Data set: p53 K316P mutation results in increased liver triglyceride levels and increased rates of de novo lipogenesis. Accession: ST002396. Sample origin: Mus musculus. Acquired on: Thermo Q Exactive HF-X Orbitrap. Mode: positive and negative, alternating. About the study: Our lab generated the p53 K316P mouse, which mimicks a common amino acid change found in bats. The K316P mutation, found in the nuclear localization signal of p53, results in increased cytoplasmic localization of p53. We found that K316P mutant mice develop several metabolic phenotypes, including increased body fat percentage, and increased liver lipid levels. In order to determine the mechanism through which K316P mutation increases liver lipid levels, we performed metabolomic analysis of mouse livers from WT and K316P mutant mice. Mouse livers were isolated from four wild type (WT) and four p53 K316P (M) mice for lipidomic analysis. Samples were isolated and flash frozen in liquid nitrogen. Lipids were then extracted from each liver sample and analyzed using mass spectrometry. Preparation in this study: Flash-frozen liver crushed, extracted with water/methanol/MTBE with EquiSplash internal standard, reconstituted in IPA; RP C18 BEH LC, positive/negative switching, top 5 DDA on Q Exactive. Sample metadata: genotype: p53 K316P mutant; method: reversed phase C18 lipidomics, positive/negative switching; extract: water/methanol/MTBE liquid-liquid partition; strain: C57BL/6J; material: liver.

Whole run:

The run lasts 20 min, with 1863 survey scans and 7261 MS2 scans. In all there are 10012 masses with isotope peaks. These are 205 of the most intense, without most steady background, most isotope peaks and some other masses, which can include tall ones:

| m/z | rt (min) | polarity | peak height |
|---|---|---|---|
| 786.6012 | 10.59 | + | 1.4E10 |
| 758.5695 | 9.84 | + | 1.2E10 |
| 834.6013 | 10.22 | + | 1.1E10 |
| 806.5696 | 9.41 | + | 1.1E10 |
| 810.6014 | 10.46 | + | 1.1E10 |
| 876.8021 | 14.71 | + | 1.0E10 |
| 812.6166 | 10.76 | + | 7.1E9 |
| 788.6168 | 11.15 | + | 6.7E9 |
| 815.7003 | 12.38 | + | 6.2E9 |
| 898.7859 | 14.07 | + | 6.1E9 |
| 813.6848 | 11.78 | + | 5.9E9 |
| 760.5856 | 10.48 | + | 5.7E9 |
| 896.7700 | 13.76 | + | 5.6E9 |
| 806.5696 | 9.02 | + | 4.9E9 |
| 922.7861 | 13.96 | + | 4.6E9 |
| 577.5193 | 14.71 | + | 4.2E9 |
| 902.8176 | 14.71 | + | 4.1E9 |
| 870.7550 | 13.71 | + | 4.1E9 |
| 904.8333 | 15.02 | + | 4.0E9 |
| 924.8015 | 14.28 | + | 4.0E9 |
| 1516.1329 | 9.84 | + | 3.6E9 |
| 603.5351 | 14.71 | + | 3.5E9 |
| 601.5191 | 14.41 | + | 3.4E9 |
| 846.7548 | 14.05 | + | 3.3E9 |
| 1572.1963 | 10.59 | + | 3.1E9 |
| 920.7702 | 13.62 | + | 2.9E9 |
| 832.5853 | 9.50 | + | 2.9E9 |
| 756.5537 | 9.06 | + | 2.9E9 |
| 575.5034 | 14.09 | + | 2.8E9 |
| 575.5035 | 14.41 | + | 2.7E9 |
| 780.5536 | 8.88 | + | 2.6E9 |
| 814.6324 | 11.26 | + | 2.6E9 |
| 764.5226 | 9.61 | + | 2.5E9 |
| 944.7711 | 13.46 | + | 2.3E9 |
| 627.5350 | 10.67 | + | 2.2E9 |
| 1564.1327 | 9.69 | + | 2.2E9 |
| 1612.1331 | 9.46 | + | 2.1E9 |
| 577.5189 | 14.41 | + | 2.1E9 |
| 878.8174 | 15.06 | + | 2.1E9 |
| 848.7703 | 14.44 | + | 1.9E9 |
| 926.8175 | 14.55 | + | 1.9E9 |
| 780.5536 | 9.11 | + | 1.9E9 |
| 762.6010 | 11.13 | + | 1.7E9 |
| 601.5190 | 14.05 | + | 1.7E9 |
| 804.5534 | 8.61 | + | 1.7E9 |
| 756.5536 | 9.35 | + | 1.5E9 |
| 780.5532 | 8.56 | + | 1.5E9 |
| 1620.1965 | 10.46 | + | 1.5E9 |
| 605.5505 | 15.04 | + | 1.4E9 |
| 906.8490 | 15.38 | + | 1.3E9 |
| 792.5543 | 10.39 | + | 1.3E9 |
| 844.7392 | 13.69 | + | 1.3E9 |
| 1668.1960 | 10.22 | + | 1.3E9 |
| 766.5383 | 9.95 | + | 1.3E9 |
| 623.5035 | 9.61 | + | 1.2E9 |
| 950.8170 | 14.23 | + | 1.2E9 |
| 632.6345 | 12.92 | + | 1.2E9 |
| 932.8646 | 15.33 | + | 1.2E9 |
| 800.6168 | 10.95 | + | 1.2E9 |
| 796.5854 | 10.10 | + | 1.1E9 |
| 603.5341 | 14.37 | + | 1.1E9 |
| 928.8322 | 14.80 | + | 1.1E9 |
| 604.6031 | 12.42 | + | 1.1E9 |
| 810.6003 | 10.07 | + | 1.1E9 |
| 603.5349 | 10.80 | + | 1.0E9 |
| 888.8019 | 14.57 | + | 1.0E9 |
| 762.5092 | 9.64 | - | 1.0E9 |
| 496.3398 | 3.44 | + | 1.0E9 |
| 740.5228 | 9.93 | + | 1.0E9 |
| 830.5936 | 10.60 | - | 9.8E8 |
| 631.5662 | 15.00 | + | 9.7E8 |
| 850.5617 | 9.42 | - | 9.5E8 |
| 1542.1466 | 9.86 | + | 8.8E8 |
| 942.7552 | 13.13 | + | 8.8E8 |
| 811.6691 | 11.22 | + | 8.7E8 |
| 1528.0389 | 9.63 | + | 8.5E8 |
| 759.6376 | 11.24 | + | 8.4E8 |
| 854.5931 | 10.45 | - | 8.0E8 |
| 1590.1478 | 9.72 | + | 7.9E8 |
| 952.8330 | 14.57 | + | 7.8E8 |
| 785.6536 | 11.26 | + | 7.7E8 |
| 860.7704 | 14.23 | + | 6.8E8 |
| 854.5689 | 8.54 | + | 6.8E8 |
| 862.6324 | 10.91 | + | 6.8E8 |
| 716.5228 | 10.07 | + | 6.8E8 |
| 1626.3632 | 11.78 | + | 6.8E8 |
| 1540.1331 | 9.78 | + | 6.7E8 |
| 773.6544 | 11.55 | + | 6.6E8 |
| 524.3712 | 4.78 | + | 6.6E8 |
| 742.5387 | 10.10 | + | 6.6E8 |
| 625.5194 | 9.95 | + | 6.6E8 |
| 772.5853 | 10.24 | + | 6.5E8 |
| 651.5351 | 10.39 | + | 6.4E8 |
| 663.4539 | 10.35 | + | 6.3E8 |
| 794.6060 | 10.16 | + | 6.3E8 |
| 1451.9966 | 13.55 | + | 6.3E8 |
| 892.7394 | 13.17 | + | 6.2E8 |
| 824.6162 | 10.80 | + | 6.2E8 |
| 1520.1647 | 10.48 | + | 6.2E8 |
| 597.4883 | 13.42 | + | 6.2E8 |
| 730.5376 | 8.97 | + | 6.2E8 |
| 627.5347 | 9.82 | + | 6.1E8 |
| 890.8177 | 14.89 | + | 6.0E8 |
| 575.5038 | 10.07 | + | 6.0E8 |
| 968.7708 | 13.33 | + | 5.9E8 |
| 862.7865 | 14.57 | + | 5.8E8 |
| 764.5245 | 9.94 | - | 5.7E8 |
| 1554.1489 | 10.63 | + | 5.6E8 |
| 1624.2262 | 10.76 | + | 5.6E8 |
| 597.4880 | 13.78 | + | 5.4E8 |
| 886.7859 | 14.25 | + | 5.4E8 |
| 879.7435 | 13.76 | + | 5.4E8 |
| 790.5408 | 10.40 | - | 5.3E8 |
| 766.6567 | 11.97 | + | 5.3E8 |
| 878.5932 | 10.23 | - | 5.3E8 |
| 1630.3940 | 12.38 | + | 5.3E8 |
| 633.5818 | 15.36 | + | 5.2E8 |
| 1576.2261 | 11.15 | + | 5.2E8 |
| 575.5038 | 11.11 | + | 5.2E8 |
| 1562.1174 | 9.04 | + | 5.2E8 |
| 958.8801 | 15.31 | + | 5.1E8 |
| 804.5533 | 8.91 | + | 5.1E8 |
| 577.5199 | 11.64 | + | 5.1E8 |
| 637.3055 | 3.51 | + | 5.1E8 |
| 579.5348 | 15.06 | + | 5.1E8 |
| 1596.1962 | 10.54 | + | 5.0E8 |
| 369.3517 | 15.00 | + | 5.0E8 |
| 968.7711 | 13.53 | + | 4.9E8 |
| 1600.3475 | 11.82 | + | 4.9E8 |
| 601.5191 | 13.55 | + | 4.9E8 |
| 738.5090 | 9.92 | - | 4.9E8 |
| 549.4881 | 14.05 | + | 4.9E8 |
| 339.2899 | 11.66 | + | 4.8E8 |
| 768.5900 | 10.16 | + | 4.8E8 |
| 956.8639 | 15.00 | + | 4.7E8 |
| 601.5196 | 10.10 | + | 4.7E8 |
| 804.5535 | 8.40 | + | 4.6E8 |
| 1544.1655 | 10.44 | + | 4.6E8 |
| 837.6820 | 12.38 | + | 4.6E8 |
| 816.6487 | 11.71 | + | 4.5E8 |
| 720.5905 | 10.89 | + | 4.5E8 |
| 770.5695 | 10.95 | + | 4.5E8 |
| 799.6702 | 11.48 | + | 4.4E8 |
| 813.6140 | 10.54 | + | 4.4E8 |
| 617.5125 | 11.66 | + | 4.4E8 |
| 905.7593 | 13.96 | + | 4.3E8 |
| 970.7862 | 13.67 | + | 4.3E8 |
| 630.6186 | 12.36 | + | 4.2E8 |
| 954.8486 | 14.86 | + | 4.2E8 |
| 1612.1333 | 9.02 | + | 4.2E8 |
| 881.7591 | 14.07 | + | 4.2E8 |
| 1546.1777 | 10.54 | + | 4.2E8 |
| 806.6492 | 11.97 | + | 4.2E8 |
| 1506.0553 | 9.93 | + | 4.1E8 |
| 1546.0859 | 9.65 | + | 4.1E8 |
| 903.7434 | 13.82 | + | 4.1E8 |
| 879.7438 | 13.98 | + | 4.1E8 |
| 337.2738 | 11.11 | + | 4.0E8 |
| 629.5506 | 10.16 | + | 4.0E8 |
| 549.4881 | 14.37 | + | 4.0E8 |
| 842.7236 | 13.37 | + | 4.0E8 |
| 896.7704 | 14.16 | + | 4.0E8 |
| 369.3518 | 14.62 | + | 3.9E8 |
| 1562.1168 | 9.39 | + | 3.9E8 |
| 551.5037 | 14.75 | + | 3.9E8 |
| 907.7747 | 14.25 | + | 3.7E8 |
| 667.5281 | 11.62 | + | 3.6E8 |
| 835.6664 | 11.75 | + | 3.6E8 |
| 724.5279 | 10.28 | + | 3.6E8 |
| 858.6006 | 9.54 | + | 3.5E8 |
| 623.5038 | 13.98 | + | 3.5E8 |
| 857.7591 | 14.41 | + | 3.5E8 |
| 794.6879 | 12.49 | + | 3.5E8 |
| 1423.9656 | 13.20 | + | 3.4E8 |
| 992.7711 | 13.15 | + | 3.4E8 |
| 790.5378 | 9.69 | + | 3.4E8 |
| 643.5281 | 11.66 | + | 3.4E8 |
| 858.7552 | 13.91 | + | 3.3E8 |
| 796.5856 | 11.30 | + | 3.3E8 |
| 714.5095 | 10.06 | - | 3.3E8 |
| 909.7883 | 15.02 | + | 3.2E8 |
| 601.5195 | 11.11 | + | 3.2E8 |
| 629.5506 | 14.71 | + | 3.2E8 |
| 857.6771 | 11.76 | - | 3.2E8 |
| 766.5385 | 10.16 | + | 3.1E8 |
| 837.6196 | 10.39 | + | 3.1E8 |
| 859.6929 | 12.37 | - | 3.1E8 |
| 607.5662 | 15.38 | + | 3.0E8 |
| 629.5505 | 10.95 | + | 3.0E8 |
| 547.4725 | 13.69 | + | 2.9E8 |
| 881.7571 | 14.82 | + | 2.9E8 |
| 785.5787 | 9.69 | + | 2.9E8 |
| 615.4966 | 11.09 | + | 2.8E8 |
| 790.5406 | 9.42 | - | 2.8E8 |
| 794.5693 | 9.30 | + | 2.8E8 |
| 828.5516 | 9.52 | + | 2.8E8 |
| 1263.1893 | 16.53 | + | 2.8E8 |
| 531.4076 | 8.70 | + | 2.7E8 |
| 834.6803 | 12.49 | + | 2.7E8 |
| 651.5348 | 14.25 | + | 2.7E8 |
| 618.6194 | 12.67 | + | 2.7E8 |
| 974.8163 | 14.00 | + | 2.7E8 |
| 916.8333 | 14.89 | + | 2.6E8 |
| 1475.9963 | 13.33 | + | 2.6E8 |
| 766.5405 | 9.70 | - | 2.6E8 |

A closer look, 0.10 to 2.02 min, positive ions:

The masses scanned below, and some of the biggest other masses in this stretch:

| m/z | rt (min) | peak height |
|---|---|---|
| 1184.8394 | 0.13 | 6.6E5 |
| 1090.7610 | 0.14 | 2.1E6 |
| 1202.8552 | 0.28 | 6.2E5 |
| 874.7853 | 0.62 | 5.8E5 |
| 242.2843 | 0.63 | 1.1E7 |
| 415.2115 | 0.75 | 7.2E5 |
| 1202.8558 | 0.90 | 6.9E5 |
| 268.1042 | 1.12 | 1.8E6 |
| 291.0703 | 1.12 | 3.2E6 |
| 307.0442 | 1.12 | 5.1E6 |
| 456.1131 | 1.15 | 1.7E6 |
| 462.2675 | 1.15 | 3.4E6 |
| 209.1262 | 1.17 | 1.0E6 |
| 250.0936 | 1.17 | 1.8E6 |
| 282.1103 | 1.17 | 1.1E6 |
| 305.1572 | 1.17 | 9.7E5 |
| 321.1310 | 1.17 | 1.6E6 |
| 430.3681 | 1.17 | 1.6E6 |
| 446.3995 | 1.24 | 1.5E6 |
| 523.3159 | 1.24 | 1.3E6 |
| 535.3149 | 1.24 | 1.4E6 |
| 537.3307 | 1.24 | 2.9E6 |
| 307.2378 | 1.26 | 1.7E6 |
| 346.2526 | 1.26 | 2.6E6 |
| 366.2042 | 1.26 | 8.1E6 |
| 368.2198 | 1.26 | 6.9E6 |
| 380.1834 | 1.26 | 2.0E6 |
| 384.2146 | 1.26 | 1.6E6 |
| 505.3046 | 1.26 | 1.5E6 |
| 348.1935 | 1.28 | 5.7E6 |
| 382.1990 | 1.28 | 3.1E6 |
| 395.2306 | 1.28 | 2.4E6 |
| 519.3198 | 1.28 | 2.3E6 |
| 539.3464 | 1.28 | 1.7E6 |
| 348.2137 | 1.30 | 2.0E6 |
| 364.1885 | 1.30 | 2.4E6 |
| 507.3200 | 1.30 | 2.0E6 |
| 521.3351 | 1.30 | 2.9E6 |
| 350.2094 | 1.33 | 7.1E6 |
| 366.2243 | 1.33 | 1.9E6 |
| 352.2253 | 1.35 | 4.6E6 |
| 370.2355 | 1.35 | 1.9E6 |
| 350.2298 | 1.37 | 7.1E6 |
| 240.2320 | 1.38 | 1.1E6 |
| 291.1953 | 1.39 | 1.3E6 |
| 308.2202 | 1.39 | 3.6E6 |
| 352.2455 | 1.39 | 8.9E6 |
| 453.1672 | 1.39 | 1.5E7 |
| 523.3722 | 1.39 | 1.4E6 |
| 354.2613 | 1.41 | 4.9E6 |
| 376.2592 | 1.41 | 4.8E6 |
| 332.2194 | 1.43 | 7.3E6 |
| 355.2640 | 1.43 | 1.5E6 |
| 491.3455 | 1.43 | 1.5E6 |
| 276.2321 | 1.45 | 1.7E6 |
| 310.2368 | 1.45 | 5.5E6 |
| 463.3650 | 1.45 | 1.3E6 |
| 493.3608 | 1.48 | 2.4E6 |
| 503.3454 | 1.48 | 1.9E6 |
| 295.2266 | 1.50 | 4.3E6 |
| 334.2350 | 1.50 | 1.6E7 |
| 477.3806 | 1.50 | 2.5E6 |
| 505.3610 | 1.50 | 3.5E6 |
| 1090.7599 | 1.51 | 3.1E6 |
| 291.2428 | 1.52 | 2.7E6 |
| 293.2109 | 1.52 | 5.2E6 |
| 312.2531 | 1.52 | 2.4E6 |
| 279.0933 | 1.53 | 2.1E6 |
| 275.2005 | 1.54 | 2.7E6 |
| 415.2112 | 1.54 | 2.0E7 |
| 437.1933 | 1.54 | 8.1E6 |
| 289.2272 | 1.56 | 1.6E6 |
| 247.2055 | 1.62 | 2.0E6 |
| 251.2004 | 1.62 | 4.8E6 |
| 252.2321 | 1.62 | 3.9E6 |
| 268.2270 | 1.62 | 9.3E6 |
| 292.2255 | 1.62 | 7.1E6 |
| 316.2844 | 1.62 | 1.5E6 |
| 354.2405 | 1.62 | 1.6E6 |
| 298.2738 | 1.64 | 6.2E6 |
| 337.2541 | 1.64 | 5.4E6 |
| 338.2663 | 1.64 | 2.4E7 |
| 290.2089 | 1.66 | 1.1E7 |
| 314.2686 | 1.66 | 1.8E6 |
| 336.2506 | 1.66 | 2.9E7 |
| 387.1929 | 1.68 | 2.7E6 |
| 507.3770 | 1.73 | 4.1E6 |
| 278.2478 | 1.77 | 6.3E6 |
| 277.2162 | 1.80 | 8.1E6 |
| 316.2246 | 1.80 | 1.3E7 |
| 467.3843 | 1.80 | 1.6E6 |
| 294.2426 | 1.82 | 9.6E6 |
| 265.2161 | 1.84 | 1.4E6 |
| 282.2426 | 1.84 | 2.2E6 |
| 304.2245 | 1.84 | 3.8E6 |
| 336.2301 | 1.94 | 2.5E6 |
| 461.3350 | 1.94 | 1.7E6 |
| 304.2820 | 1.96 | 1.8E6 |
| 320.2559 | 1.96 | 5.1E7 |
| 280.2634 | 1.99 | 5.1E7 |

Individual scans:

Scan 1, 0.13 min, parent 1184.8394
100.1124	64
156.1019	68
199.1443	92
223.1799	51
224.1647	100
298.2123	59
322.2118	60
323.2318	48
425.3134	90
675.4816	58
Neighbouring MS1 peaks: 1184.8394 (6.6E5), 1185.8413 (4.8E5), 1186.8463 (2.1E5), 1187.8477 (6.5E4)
[M+H]+ of C62H109N11O11; a weak lead is CC=CCC(C)C=C1C(=O)NC(CC)C(=O)N(C)CC(=O)N(C)C(CC(C)C)C(=O)NC(C(C)C)C(=O)N(C)C(CC(C)C)C(=O)NC(C)C(=O)NC(C)C(=O)N(C)C(CC(C)C)C(=O)N(C)C(CC(C)C)C(=O)N(C)C(C(C)C)C(=O)N1C or something close to it.
Structure candidates, most likely first:
CC=CCC(C)C=C1C(=O)NC(CC)C(=O)N(C)CC(=O)N(C)C(CC(C)C)C(=O)NC(C(C)C)C(=O)N(C)C(CC(C)C)C(=O)NC(C)C(=O)NC(C)C(=O)N(C)C(CC(C)C)C(=O)N(C)C(CC(C)C)C(=O)N(C)C(C(C)C)C(=O)N1C as [M+H]+, p=0.21
CC=CCC(C)C1CC(C)C2C(=O)N(C)C1C(=O)NC(CC)C(=O)N(C)CC(=O)N(C)C(CC(C)C)C(=O)NC(C(C)C)C(=O)N(C)C(CC(C)C)C(=O)NC(C)C(=O)NC(C)C(=O)N(C)C(CC(C)C)C(=O)N(C)C(CC(C)C)C(=O)N2C as [M+H]+, p=0.05
Isocyclosporin A, CC=CCC(C)C1OC(=O)C(C(C)C)N(C)C(=O)C(CC(C)C)N(C)C(=O)C(CC(C)C)N(C)C(=O)C(C)NC(=O)C(C)NC(=O)C(CC(C)C)N(C)C(=O)C(C(C)C)NC(=O)C(CC(C)C)N(C)C(=O)CN(C)C(=O)C(CC)NC(=O)C1NC as [M+H-H2O]+, p=0.03
other, p=0.71
Peak assignments:
323.2318 = C14H27N8O+
322.2118 = C13H24N9O+
224.1647 = C13H22NO2+
223.1799 = C11H21N5+•
199.1443 = C10H19N2O2+
156.1019 = C8H14NO2+
100.1124 = C6H14N+

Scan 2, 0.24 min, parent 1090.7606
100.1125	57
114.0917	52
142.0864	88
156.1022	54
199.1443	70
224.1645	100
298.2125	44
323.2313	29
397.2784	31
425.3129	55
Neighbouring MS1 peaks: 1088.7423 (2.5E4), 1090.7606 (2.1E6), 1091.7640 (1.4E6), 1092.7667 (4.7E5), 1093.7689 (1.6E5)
C55H100N11O11+; most likely C55H99N11O11 as [M+H]+. No structure assigned.
Structure candidates for C55H99N11O11 [M+H]+, most likely first:
CCC1NC(=O)CN(C)C(=O)C(C(C)C)N(C)C(=O)C(CC(C)C)N(C)C(=O)C(CC(C)C)N(C)C(=O)C(C)NC(=O)C(C)NC(=O)C(CC(C)C)N(C)C(=O)C(C(C)C)NC(=O)C(CC(C)C)N(C)C(=O)CN(C)C1=O, p=0.17
other, p=0.83
Peak assignments:
224.1645 = C13H22NO2+
199.1443 = C10H19N2O2+
156.1022 = C8H14NO2+
142.0864 = C7H12NO2+
114.0917 = C6H12NO+
100.1125 = C6H14N+

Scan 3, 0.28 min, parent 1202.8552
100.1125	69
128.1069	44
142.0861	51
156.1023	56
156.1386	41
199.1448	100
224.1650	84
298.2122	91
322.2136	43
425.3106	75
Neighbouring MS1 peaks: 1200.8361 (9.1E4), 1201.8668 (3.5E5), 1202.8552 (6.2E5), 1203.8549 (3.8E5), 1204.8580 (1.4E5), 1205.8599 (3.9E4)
C62H112N11O12+; most likely C62H111N11O12 as [M+H]+. No structure assigned. Class: Peptidomimetics. A better scan would help confirm this.
Peak assignments:
322.2136 = C17H28N3O3+
224.1650 = C13H22NO2+
199.1448 = C10H19N2O2+
156.1386 = C9H18NO+
156.1023 = C8H14NO2+
142.0861 = C7H12NO2+
128.1069 = C7H14NO+
100.1125 = C6H14N+

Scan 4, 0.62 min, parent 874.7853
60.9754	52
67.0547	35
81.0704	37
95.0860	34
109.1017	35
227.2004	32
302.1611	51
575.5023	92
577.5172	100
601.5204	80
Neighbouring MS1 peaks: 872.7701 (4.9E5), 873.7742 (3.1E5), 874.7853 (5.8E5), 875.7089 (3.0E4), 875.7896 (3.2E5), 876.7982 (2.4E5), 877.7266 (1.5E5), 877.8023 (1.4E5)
Ion formula C55H104NO6+; adduct and structure open. Class: Glycerolipids.
Peak assignments:
601.5204 = C39H69O4+
302.1611 = C14H24NO6+
227.2004 = C14H27O2+
109.1017 = C8H13+
95.0860 = C7H11+
81.0704 = C6H9+
67.0547 = C5H7+

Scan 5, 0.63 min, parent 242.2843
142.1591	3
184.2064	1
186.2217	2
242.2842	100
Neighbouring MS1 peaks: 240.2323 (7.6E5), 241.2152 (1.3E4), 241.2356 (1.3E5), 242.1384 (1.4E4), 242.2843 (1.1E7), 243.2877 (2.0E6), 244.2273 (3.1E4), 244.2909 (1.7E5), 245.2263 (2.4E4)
[M]+ of C16H36N; probably Tetrabutylammonium, CCCC[N+](CCCC)(CCCC)CCCC or a near isomer. Class: Organonitrogen compounds.
Structure candidates for C16H36N [M]+, most likely first:
Tetrabutylammonium, CCCC[N+](CCCC)(CCCC)CCCC, p=0.48
other, p=0.52
Peak assignments:
242.2842 = C16H36N+ (precursor)
186.2217 = C12H28N+ loss of C4H8
184.2064 = C12H26N+ loss of C4H10
142.1591 = C9H20N+ loss of C7H16

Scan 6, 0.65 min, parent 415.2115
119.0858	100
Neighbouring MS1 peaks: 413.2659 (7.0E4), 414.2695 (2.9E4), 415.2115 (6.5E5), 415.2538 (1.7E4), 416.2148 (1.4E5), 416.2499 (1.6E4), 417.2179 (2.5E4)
Tentative composition C24H31O6+.
Structure candidates for C24H30O6 [M+H]+, most likely first:
Dimethyldibenzylidene sorbitol, Cc1ccc(C2OC3COC(c4ccc(C)c(C)c4)OC3C(C(O)CO)O2)cc1C, p=0.24
CCc1ccc(C2OC3COC(c4ccc(CC)cc4)OC3C(C(O)CO)O2)cc1, p=0.06
other, p=0.70
Peak assignments:
119.0858 = C9H11+

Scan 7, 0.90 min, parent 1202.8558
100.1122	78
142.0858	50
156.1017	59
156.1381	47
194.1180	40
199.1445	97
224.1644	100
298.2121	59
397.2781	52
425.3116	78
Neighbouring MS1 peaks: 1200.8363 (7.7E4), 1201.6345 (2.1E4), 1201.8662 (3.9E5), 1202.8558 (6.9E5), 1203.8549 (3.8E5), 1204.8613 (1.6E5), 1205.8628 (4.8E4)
C62H112N11O12+; most likely C62H111N11O12 as [M+H]+. No structure assigned. Class: Peptidomimetics. A better scan would help confirm this.
Peak assignments:
224.1644 = C13H22NO2+
199.1445 = C10H19N2O2+
194.1180 = C11H16NO2+
156.1381 = C9H18NO+
156.1017 = C8H14NO2+
100.1122 = C6H14N+

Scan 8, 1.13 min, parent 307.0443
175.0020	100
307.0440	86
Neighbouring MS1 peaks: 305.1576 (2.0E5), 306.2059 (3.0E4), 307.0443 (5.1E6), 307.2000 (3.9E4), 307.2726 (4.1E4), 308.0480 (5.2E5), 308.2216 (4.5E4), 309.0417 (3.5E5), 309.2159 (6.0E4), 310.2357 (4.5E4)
[M+K]+ of C10H12N4O5; a weak lead is Inosine, O=c1nc[nH]c2c1ncn2C1OC(CO)C(O)C1O or something close to it.
Structure candidates for C10H12N4O5 [M+K]+, most likely first:
Inosine, O=c1nc[nH]c2c1ncn2C1OC(CO)C(O)C1O, p=0.48
other, p=0.52
Peak assignments:
307.0440 = C10H12KN4O5+ (precursor)
175.0020 = C5H4KN4O+ loss of C5H8O4

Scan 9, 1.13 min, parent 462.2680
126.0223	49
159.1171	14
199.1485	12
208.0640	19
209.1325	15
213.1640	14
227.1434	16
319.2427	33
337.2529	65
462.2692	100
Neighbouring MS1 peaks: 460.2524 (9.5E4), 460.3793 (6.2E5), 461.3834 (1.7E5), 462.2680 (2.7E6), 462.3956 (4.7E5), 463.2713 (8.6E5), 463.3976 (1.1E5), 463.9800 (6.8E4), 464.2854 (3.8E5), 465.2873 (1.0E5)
Tentative composition C26H40NO4S+.
Peak assignments:
462.2692 = C26H40NO4S+ (precursor)
337.2529 = C24H33O+ loss of C2H7NO3S
319.2427 = C24H31+
227.1434 = C16H19O+
213.1640 = C16H21+
209.1325 = C16H17+
208.0640 = C7H14NO4S+
199.1485 = C15H19+
159.1171 = C12H15+
126.0223 = C2H8NO3S+

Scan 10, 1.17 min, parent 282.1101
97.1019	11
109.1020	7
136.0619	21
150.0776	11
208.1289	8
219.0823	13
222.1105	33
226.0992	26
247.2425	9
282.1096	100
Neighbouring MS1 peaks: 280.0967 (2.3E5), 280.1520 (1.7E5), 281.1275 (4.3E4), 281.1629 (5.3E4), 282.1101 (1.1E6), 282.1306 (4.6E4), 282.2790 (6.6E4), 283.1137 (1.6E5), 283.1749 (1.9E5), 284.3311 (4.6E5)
Fragments with one fitting formula: 109.1020 C8H13+, 97.1019 C7H13+. No formula scored well. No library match.

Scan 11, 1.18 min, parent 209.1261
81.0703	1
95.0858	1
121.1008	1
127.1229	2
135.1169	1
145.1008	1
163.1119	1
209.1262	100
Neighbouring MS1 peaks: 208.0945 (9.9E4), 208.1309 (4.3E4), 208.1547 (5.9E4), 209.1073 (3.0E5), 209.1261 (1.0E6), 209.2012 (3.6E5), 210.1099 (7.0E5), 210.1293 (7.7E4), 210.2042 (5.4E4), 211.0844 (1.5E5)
Fragments with one fitting formula: 127.1229 C7H15N2+, 95.0858 C7H11+, 81.0703 C6H9+. No formula scored well. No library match.

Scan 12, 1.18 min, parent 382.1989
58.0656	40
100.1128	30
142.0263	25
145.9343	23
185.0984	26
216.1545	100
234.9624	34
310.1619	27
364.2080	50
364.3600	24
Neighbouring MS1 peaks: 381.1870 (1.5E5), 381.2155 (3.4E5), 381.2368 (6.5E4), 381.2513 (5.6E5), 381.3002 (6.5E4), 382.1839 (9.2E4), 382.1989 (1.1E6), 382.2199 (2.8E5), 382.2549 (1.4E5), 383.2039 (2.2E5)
Fragments with one fitting formula: 100.1128 C6H14N+, 58.0656 C3H8N+. No formula scored well. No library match.

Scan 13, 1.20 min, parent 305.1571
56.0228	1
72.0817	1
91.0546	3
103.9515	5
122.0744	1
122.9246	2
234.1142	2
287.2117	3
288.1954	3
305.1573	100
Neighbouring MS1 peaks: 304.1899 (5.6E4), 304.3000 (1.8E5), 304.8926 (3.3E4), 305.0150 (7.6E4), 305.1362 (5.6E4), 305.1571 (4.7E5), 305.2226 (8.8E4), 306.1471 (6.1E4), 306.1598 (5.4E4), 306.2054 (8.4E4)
Fragments with one fitting formula: 91.0546 C7H7+, 72.0817 C4H10N+. Often a marker: 91.0546 (benzyl or tropylium); isomers are possible. No formula scored well. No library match.

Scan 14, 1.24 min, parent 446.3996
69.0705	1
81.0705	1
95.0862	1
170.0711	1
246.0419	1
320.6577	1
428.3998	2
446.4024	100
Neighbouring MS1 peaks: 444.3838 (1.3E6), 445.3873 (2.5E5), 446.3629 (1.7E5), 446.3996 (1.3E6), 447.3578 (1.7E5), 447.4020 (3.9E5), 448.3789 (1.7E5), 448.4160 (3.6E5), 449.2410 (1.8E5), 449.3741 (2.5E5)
Fragments with one fitting formula: 170.0711 C10H8N3+, 95.0862 C7H11+, 81.0705 C6H9+, 69.0705 C5H9+. No formula scored well. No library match.

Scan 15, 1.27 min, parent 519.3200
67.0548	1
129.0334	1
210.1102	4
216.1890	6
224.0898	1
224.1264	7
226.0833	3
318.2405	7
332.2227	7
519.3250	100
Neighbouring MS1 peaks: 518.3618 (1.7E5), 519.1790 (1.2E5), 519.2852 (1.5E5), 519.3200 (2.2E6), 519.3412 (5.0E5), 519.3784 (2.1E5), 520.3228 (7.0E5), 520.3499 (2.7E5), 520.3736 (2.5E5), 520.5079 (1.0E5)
Fragments with one fitting formula: 67.0548 C5H7+. No formula scored well. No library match.

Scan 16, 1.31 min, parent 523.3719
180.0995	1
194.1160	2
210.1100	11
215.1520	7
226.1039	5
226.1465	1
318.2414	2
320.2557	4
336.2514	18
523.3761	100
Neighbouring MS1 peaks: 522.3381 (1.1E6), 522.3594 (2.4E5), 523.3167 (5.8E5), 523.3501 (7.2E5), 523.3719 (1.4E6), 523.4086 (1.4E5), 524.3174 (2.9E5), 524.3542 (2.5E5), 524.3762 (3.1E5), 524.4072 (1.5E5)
Tentative composition C27H52N2NaO6+. This ion alone may not settle the call. The spectrum may be mixed.
Peak assignments:
523.3761 = C27H52N2NaO6+ (precursor)
336.2514 = C18H35NNaO3+ loss of C9H17NO3
320.2557 = C18H35NNaO2+
318.2414 = C18H33NNaO2+
215.1520 = C12H20N2Na+
210.1100 = C9H17NNaO3+
194.1160 = C9H17NNaO2+
180.0995 = C8H15NNaO2+

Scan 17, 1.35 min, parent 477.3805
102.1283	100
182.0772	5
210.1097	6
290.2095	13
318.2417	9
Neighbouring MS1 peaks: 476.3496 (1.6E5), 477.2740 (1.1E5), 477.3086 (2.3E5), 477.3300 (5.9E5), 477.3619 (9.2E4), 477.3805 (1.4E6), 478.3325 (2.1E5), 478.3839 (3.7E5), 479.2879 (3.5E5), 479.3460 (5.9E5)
Fragments with one fitting formula: 102.1283 C6H16N+. Candidate ion formulas, none certain: C27H49N4O3+, score 0.09. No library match.

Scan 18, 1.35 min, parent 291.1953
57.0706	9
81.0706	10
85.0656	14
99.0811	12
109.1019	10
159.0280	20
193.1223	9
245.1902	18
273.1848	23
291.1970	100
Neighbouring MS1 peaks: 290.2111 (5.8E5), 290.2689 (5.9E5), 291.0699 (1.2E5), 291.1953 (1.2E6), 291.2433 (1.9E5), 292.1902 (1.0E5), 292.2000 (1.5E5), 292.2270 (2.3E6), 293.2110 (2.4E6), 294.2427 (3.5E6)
Tentative composition C18H27O3+.
Peak assignments:
291.1970 = C18H27O3+ (precursor)
273.1848 = C18H25O2+ loss of H2O
245.1902 = C17H25O+ loss of CH2O2
193.1223 = C12H17O2+ loss of C6H10O
109.1019 = C8H13+ loss of C10H14O3
99.0811 = C6H11O+ loss of C12H16O2
85.0656 = C5H9O+
81.0706 = C6H9+
57.0706 = C4H9+

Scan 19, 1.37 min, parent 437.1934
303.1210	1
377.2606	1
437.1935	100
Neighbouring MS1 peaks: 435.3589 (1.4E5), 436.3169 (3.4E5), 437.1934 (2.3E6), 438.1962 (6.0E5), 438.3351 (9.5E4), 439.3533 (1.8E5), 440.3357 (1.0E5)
Tentative composition C24H30NaO6+. A better scan would help confirm this.
Peak assignments:
437.1935 = C24H30NaO6+ (precursor)
303.1210 = C15H20NaO5+ loss of C9H10O

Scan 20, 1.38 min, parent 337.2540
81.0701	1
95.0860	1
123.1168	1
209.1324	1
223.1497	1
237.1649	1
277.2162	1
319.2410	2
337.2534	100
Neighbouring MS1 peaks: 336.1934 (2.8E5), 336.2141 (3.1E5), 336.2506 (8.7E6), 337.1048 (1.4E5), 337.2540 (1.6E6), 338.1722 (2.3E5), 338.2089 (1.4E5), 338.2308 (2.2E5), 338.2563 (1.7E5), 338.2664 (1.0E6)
Tentative composition C24H33O+. A better scan would help confirm this.
Peak assignments:
337.2534 = C24H33O+ (precursor)
237.1649 = C18H21+ loss of C6H12O
223.1497 = C17H19+ loss of C7H14O
209.1324 = C16H17+ loss of C8H16O
123.1168 = C9H15+
95.0860 = C7H11+
81.0701 = C6H9+

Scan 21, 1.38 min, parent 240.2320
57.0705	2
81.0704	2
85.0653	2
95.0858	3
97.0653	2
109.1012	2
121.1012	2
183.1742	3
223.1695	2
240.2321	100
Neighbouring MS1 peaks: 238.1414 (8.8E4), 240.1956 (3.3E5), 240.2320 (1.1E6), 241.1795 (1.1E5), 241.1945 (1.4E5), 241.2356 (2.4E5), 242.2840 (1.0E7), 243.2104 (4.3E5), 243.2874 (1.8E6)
Tentative composition C15H30NO+.
Peak assignments:
240.2321 = C15H30NO+ (precursor)
183.1742 = C12H23O+ loss of C3H7N
121.1012 = C9H13+
109.1012 = C8H13+ loss of C7H17NO
97.0653 = C6H9O+ loss of C9H21N
95.0858 = C7H11+ loss of C8H19NO
85.0653 = C5H9O+ loss of C10H21N
81.0704 = C6H9+ loss of C9H21NO
57.0705 = C4H9+ loss of C11H21NO

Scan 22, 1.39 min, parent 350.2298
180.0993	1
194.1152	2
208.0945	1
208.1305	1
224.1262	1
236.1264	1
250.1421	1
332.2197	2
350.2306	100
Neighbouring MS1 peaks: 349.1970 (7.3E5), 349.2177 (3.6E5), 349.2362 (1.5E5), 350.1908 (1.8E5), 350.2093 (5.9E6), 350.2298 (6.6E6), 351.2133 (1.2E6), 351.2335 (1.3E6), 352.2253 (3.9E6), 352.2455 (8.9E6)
Tentative composition C18H33NNaO4+. A better scan would help confirm this.
Peak assignments:
350.2306 = C18H33NNaO4+ (precursor)
332.2197 = C18H31NNaO3+ loss of H2O
250.1421 = C12H21NNaO3+ loss of C6H12O
236.1264 = C11H19NNaO3+ loss of C7H14O
224.1262 = C10H19NNaO3+ loss of C8H14O
208.0945 = C9H15NNaO3+ loss of C9H18O
194.1152 = C9H17NNaO2+ loss of C9H16O2
180.0993 = C8H15NNaO2+ loss of C10H18O2

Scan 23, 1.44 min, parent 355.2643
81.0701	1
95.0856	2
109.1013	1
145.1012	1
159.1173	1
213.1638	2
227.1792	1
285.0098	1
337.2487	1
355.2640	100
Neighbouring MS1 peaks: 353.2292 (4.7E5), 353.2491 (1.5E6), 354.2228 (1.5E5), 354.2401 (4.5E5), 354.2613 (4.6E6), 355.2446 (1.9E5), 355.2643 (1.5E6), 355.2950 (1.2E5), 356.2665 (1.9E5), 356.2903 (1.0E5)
Tentative composition C24H35O2+.
Peak assignments:
355.2640 = C24H35O2+ (precursor)
227.1792 = C17H23+ loss of C7H12O2
213.1638 = C16H21+ loss of C8H14O2
159.1173 = C12H15+ loss of C12H20O2
145.1012 = C11H13+
109.1013 = C8H13+
95.0856 = C7H11+
81.0701 = C6H9+

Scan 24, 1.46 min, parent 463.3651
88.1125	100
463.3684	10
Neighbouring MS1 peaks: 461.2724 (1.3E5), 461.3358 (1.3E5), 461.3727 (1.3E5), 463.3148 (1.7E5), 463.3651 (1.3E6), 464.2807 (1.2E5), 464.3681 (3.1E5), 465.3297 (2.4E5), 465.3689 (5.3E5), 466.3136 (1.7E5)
Fragments with one fitting formula: 88.1125 C5H14N+. Candidate ion formulas, none certain: C26H47N4O3+, score 0.29. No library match.

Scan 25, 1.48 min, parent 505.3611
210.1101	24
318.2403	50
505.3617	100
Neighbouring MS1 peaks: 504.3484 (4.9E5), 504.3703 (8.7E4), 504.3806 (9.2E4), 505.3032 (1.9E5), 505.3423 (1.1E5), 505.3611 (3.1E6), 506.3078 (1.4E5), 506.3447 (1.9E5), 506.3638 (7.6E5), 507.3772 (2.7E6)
Tentative composition C27H50N2NaO5+.
Peak assignments:
505.3617 = C27H50N2NaO5+ (precursor)
318.2403 = C18H33NNaO2+ loss of C9H17NO3
210.1101 = C9H17NNaO3+

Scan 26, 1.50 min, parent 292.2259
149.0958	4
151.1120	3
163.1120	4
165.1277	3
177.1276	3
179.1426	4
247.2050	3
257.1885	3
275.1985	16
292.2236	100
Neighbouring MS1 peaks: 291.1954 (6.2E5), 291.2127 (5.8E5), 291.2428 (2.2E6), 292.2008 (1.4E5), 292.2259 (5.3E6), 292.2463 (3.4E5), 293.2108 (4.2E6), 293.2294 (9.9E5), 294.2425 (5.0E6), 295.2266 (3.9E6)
Mass differences fit H2O + NH3 to 257.1885, CH3NO to 247.2050. Candidate ion formulas, none certain: C16H31NNaO2+, score 0.09. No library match.

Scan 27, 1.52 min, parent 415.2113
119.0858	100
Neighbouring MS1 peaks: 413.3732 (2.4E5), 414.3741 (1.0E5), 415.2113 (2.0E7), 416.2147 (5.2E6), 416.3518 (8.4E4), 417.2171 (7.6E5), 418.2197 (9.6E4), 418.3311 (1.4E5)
Tentative composition C24H31O6+.
Peak assignments:
119.0858 = C9H11+

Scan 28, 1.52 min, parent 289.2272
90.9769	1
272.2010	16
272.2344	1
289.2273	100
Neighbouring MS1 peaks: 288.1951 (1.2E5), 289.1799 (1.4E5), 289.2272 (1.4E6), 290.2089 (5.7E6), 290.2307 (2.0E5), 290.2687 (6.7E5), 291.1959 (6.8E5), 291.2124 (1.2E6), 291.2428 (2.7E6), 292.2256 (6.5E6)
Tentative composition C18H29N2O+.
Structure candidates for C18H28N2O [M+H]+, most likely first:
Flabellidine, CC(=O)N1CCCC2=C1CC1CC(C)CC23NCCCC13, p=0.22
other, p=0.78
Peak assignments:
289.2273 = C18H29N2O+ (precursor)
272.2010 = C18H26NO+ loss of NH3

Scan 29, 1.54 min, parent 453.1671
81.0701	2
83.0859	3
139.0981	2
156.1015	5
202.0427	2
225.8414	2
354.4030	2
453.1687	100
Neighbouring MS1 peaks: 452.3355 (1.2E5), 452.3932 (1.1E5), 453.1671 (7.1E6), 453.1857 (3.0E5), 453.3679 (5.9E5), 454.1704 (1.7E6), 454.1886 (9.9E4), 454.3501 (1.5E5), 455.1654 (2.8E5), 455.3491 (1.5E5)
Tentative composition C24H30KO6+. This ion alone may not settle the call.

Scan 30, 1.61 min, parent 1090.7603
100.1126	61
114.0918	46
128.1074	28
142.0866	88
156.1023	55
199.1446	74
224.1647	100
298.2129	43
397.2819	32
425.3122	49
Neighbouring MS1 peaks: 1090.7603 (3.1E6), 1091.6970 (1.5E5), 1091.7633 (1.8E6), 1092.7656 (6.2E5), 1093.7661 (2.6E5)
C55H100N11O11+; most likely C55H99N11O11 as [M+H]+. No structure assigned.
Structure candidates for C55H99N11O11 [M+H]+, most likely first:
CCC1NC(=O)CN(C)C(=O)C(C(C)C)N(C)C(=O)C(CC(C)C)N(C)C(=O)C(CC(C)C)N(C)C(=O)C(C)NC(=O)C(C)NC(=O)C(CC(C)C)N(C)C(=O)C(C(C)C)NC(=O)C(CC(C)C)N(C)C(=O)CN(C)C1=O, p=0.17
other, p=0.83
Peak assignments:
298.2129 = C15H28N3O3+
224.1647 = C13H22NO2+
199.1446 = C10H19N2O2+
156.1023 = C8H14NO2+
142.0866 = C7H12NO2+
128.1074 = C7H14NO+
114.0918 = C6H12NO+
100.1126 = C6H14N+

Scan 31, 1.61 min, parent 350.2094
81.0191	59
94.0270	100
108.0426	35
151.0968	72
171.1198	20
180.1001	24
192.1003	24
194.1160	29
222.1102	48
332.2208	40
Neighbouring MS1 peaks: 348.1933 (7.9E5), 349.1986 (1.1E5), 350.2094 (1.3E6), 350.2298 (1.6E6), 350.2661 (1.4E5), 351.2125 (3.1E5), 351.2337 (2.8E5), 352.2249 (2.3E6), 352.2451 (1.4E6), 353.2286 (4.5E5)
Ion formula C18H33KNO3+; adduct and structure open. This ion alone may not settle the call. The spectrum may be mixed.

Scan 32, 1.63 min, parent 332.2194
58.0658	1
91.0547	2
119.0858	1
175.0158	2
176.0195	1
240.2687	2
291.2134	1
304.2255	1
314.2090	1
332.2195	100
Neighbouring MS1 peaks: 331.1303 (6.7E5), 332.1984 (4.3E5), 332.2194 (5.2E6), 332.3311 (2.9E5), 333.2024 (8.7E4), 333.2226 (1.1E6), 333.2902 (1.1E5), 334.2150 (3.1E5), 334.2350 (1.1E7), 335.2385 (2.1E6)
Ion formula C18H31NNaO3+; adduct and structure open. This ion alone may not settle the call.
Peak assignments:
332.2195 = C18H31NNaO3+ (precursor)
314.2090 = C18H29NNaO2+ loss of H2O
304.2255 = C17H31NNaO2+ loss of CO
119.0858 = C9H11+
91.0547 = C7H7+
58.0658 = C3H8N+

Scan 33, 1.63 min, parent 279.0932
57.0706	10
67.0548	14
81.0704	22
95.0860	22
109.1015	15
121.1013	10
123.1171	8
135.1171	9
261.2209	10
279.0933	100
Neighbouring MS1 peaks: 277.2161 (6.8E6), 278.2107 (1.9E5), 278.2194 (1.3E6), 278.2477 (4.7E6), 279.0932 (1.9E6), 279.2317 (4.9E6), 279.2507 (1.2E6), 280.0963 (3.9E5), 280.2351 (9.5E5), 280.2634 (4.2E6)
Ion formula C18H16OP+; adduct and structure open. The spectrum may be mixed.

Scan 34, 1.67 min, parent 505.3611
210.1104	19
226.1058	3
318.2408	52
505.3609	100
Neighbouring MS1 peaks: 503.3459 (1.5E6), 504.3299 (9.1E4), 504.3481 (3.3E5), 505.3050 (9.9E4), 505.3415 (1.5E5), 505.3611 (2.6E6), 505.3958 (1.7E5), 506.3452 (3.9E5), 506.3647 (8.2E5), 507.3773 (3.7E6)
Tentative composition C27H50N2NaO5+.
Peak assignments:
505.3609 = C27H50N2NaO5+ (precursor)
318.2408 = C18H33NNaO2+ loss of C9H17NO3
226.1058 = C9H17NNaO4+
210.1104 = C9H17NNaO3+

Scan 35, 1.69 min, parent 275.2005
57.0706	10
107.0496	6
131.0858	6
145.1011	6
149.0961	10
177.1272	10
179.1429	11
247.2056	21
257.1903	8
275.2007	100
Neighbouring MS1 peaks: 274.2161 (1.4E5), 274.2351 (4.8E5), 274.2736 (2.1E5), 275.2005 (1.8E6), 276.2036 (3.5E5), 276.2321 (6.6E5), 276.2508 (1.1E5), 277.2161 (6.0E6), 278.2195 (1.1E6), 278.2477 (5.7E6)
Ion formula C18H27O2+; adduct and structure open.
Peak assignments:
275.2007 = C18H27O2+ (precursor)
257.1903 = C18H25O+ loss of H2O
247.2056 = C17H27O+ loss of CO
179.1429 = C12H19O+ loss of C6H8O
177.1272 = C12H17O+ loss of C6H10O
149.0961 = C10H13O+ loss of C8H14O
145.1011 = C11H13+ loss of C7H14O2
131.0858 = C10H11+ loss of C8H16O2
107.0496 = C7H7O+ loss of C11H20O
57.0706 = C4H9+

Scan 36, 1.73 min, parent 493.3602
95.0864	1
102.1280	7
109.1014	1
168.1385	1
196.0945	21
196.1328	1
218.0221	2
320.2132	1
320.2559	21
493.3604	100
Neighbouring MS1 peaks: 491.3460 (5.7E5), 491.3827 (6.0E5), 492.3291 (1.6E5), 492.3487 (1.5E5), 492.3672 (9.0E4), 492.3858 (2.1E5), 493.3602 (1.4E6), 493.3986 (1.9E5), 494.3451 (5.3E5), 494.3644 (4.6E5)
Fragments with one fitting formula: 109.1014 C8H13+, 102.1280 C6H16N+, 95.0864 C7H11+. No formula scored well. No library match.

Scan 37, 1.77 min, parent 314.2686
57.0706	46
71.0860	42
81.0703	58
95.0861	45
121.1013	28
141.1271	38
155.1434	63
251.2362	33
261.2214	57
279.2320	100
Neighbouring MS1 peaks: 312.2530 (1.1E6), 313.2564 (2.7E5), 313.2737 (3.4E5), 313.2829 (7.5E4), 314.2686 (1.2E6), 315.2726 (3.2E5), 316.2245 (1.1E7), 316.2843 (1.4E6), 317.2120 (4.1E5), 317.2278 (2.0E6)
Ion formula C18H36NO3+; adduct and structure open.
Peak assignments:
279.2320 = C18H31O2+ loss of H2O + NH3
261.2214 = C18H29O+ loss of 2 H2O + NH3
155.1434 = C10H19O+ loss of C8H17NO2
141.1271 = C9H17O+ loss of C9H19NO2
121.1013 = C9H13+
95.0861 = C7H11+
81.0703 = C6H9+
71.0860 = C5H11+
57.0706 = C4H9+

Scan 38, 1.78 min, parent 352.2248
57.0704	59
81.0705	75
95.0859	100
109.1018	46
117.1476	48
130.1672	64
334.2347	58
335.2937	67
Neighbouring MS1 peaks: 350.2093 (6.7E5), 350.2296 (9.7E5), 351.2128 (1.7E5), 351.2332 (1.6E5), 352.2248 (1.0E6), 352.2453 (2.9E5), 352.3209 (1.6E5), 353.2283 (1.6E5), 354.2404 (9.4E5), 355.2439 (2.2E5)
Ion formula C18H35KNO3+; adduct and structure open. This ion alone may not settle the call.
Peak assignments:
109.1018 = C8H13+
95.0859 = C7H11+
81.0705 = C6H9+
57.0704 = C4H9+

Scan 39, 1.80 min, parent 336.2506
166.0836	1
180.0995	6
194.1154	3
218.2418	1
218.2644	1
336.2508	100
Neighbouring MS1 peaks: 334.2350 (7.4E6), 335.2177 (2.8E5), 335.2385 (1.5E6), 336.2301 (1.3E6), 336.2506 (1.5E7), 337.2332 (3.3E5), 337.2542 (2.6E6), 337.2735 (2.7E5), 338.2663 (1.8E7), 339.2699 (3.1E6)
Ion formula C18H35NNaO3+; adduct and structure open. This ion alone may not settle the call.
Peak assignments:
336.2508 = C18H35NNaO3+ (precursor)
194.1154 = C9H17NNaO2+ loss of C9H18O
180.0995 = C8H15NNaO2+ loss of C10H20O
166.0836 = C7H13NNaO2+ loss of C11H22O

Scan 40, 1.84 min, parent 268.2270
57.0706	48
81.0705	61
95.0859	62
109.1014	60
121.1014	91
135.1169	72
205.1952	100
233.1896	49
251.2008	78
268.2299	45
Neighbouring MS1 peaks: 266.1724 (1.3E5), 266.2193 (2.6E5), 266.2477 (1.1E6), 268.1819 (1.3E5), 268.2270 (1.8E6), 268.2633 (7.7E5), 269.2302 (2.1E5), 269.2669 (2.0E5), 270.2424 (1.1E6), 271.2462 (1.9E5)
Ion formula C16H30NO2+; adduct and structure open.
Peak assignments:
268.2299 = C16H30NO2+ (precursor)
251.2008 = C16H27O2+ loss of NH3
205.1952 = C15H25+ loss of CH5NO2
135.1169 = C10H15+ loss of C6H15NO2
121.1014 = C9H13+ loss of C7H17NO2
109.1014 = C8H13+ loss of C8H17NO2
95.0859 = C7H11+ loss of C9H19NO2
81.0705 = C6H9+ loss of C10H21NO2
57.0706 = C4H9+

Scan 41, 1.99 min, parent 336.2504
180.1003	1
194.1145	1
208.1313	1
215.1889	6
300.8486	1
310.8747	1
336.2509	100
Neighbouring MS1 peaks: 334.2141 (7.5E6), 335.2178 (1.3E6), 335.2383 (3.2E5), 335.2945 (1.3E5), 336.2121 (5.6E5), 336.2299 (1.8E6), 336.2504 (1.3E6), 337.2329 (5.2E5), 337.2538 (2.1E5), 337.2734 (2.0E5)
Tentative composition C18H35NNaO3+. This ion alone may not settle the call. The spectrum may be mixed.
Peak assignments:
336.2509 = C18H35NNaO3+ (precursor)
208.1313 = C10H19NNaO2+ loss of C8H16O
180.1003 = C8H15NNaO2+ loss of C10H20O

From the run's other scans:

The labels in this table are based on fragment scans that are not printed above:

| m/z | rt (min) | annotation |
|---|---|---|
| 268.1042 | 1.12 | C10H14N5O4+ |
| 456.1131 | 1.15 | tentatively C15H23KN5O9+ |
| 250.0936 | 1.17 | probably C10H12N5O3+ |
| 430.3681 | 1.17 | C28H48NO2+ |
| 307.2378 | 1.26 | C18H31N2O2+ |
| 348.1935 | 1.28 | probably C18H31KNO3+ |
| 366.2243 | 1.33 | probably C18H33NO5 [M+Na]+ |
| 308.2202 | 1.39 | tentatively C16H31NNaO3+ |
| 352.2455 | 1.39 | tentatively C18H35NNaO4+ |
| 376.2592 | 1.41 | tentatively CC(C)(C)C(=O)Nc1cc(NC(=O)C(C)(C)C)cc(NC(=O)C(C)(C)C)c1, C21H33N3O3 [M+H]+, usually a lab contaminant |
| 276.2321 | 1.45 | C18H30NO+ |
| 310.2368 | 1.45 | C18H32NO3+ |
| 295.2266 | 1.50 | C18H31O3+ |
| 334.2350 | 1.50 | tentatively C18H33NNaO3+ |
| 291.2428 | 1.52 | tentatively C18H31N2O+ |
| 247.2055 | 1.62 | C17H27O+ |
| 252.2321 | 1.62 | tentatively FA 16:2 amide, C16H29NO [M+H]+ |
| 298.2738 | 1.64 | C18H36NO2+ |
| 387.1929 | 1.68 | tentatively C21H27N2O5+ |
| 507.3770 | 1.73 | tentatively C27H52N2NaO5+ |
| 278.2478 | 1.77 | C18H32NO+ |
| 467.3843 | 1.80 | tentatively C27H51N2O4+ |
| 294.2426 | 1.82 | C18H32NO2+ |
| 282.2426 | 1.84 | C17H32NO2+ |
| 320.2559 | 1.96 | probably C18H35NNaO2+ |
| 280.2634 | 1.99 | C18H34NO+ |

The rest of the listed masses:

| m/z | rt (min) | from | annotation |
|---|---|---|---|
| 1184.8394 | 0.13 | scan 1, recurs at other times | tentatively CC=CCC(C)C=C1C(=O)NC(CC)C(=O)N(C)CC(=O)N(C)C(CC(C)C)C(=O)NC(C(C)C)C(=O)N(C)C(CC(C)C)C(=O)NC(C)C(=O)NC(C)C(=O)N(C)C(CC(C)C)C(=O)N(C)C(CC(C)C)C(=O)N(C)C(C(C)C)C(=O)N1C or an isomer, C62H109N11O11 [M+H]+ (perhaps background, or a peak's tail) |
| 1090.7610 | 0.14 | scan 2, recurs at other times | probably C55H99N11O11 [M+H]+ (perhaps background, or a peak's tail) |
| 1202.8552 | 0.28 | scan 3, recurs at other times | probably C62H111N11O12 [M+H]+ (perhaps background, or a peak's tail) |
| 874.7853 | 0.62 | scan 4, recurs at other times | C55H104NO6+ (perhaps background, or a peak's tail) |
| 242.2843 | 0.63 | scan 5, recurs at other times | likely Tetrabutylammonium or an isomer, C16H36N [M]+, usually a lab contaminant (perhaps background, or a peak's tail) |
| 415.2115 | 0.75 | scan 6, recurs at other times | tentatively C24H31O6+ (perhaps background, or a peak's tail) |
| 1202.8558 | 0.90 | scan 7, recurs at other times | probably C62H111N11O12 [M+H]+ (perhaps background, or a peak's tail) |
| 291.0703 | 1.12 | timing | probably [M+Na]+ of the molecule that gives 307.0442 (tentatively Inosine or an isomer) |
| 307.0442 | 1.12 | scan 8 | tentatively Inosine or an isomer, C10H12N4O5 [M+K]+ |
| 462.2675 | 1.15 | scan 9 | tentatively C26H40NO4S+ |
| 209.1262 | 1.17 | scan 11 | unknown |
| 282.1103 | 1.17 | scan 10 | unknown |
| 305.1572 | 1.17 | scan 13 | unknown |
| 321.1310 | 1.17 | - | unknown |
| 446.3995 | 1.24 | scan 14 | unknown |
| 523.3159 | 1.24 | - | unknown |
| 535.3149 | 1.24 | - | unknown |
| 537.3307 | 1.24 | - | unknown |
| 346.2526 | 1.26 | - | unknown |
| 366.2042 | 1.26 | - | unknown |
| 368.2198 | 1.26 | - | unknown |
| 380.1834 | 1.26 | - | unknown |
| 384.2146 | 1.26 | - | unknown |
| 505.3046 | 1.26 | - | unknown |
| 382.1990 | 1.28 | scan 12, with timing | probably [M+K]+ of the molecule that gives 366.2243 (C18H33NO5) |
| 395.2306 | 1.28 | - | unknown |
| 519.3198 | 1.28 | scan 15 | unknown |
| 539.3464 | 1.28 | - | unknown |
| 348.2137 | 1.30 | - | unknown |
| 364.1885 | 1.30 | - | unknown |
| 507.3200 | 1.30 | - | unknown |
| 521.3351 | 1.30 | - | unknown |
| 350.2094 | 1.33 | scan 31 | probably C18H33KNO3+ (the spectrum may be mixed) |
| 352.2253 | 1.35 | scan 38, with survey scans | probably an isotope peak of 350.2298, and not the ion that its scan alone suggests |
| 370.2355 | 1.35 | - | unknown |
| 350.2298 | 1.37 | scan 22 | tentatively C18H33NNaO4+ |
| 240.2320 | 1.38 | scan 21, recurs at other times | tentatively C15H30NO+ (perhaps background, or a peak's tail) |
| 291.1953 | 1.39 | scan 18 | tentatively C18H27O3+ |
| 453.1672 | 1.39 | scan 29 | tentatively C24H30KO6+ |
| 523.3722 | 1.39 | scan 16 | tentatively C27H52N2NaO6+ (the spectrum may be mixed) |
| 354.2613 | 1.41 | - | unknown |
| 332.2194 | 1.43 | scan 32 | probably C18H31NNaO3+ |
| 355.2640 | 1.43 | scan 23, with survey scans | probably an isotope peak of 354.2613, and not the ion that its scan alone suggests |
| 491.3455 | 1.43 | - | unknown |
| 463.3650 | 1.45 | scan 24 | unknown |
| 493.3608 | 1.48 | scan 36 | unknown |
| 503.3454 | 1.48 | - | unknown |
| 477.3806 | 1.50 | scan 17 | unknown |
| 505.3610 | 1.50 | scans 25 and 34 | tentatively C27H50N2NaO5+ |
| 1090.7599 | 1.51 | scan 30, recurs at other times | probably C55H99N11O11 [M+H]+ (perhaps background, or a peak's tail) |
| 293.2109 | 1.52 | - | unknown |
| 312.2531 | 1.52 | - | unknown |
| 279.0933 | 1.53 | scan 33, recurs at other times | probably C18H16OP+ (the spectrum may be mixed) (perhaps background, or a peak's tail) |
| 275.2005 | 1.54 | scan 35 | C18H27O2+ |
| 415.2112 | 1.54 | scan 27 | tentatively C24H31O6+ |
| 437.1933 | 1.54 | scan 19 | tentatively C24H30NaO6+ |
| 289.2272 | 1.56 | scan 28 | tentatively C18H29N2O+ |
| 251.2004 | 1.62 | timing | probably [M+H-NH3]+ of the molecule that gives 268.2270 (C16H29NO2) |
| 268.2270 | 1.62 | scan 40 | C16H30NO2+, which with 290.2089 and 251.2004 fits [M+H]+ of C16H29NO2 |
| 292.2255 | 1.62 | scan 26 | unknown |
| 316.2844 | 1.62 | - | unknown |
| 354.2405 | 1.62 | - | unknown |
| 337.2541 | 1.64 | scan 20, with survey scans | probably an isotope peak of 336.2506, and not the ion that its scan alone suggests |
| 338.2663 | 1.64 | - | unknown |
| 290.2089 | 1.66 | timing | probably [M+Na]+ of the molecule that gives 268.2270 (C16H29NO2) |
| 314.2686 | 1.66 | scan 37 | C18H36NO3+ |
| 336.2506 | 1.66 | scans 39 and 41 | probably C18H35NNaO3+ |
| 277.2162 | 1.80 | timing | probably [M+H-NH3]+ of the molecule that gives 294.2426 (C18H31NO2) |
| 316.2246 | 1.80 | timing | probably [M+Na]+ of the molecule that gives 294.2426 (C18H31NO2) |
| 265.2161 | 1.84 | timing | probably [M+H-NH3]+ of the molecule that gives 282.2426 (C17H31NO2) |
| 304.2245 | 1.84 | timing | probably [M+Na]+ of the molecule that gives 282.2426 (C17H31NO2) |
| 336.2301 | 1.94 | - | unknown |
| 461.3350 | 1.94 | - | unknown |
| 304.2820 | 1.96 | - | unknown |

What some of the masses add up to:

- At 1.12 min, 2 masses probably come from one molecule, tentatively Inosine or an isomer (C10H12N4O5): 307.0442 [M+K]+ and 291.0703 [M+Na]+.
- At 1.33 min, 2 masses probably come from one molecule, C18H33NO5: 366.2243 [M+Na]+ and 382.1990 [M+K]+.
- At 1.62 min, 3 masses probably come from one molecule, C16H29NO2: 268.2270 [M+H]+, 290.2089 [M+Na]+ and 251.2004 [M+H-NH3]+.
- At 1.82 min, 3 masses probably come from one molecule, C18H31NO2: 294.2426 [M+H]+, 316.2246 [M+Na]+ and 277.2162 [M+H-NH3]+.
- At 1.84 min, 3 masses probably come from one molecule, C17H31NO2: 282.2426 [M+H]+, 304.2245 [M+Na]+ and 265.2161 [M+H-NH3]+.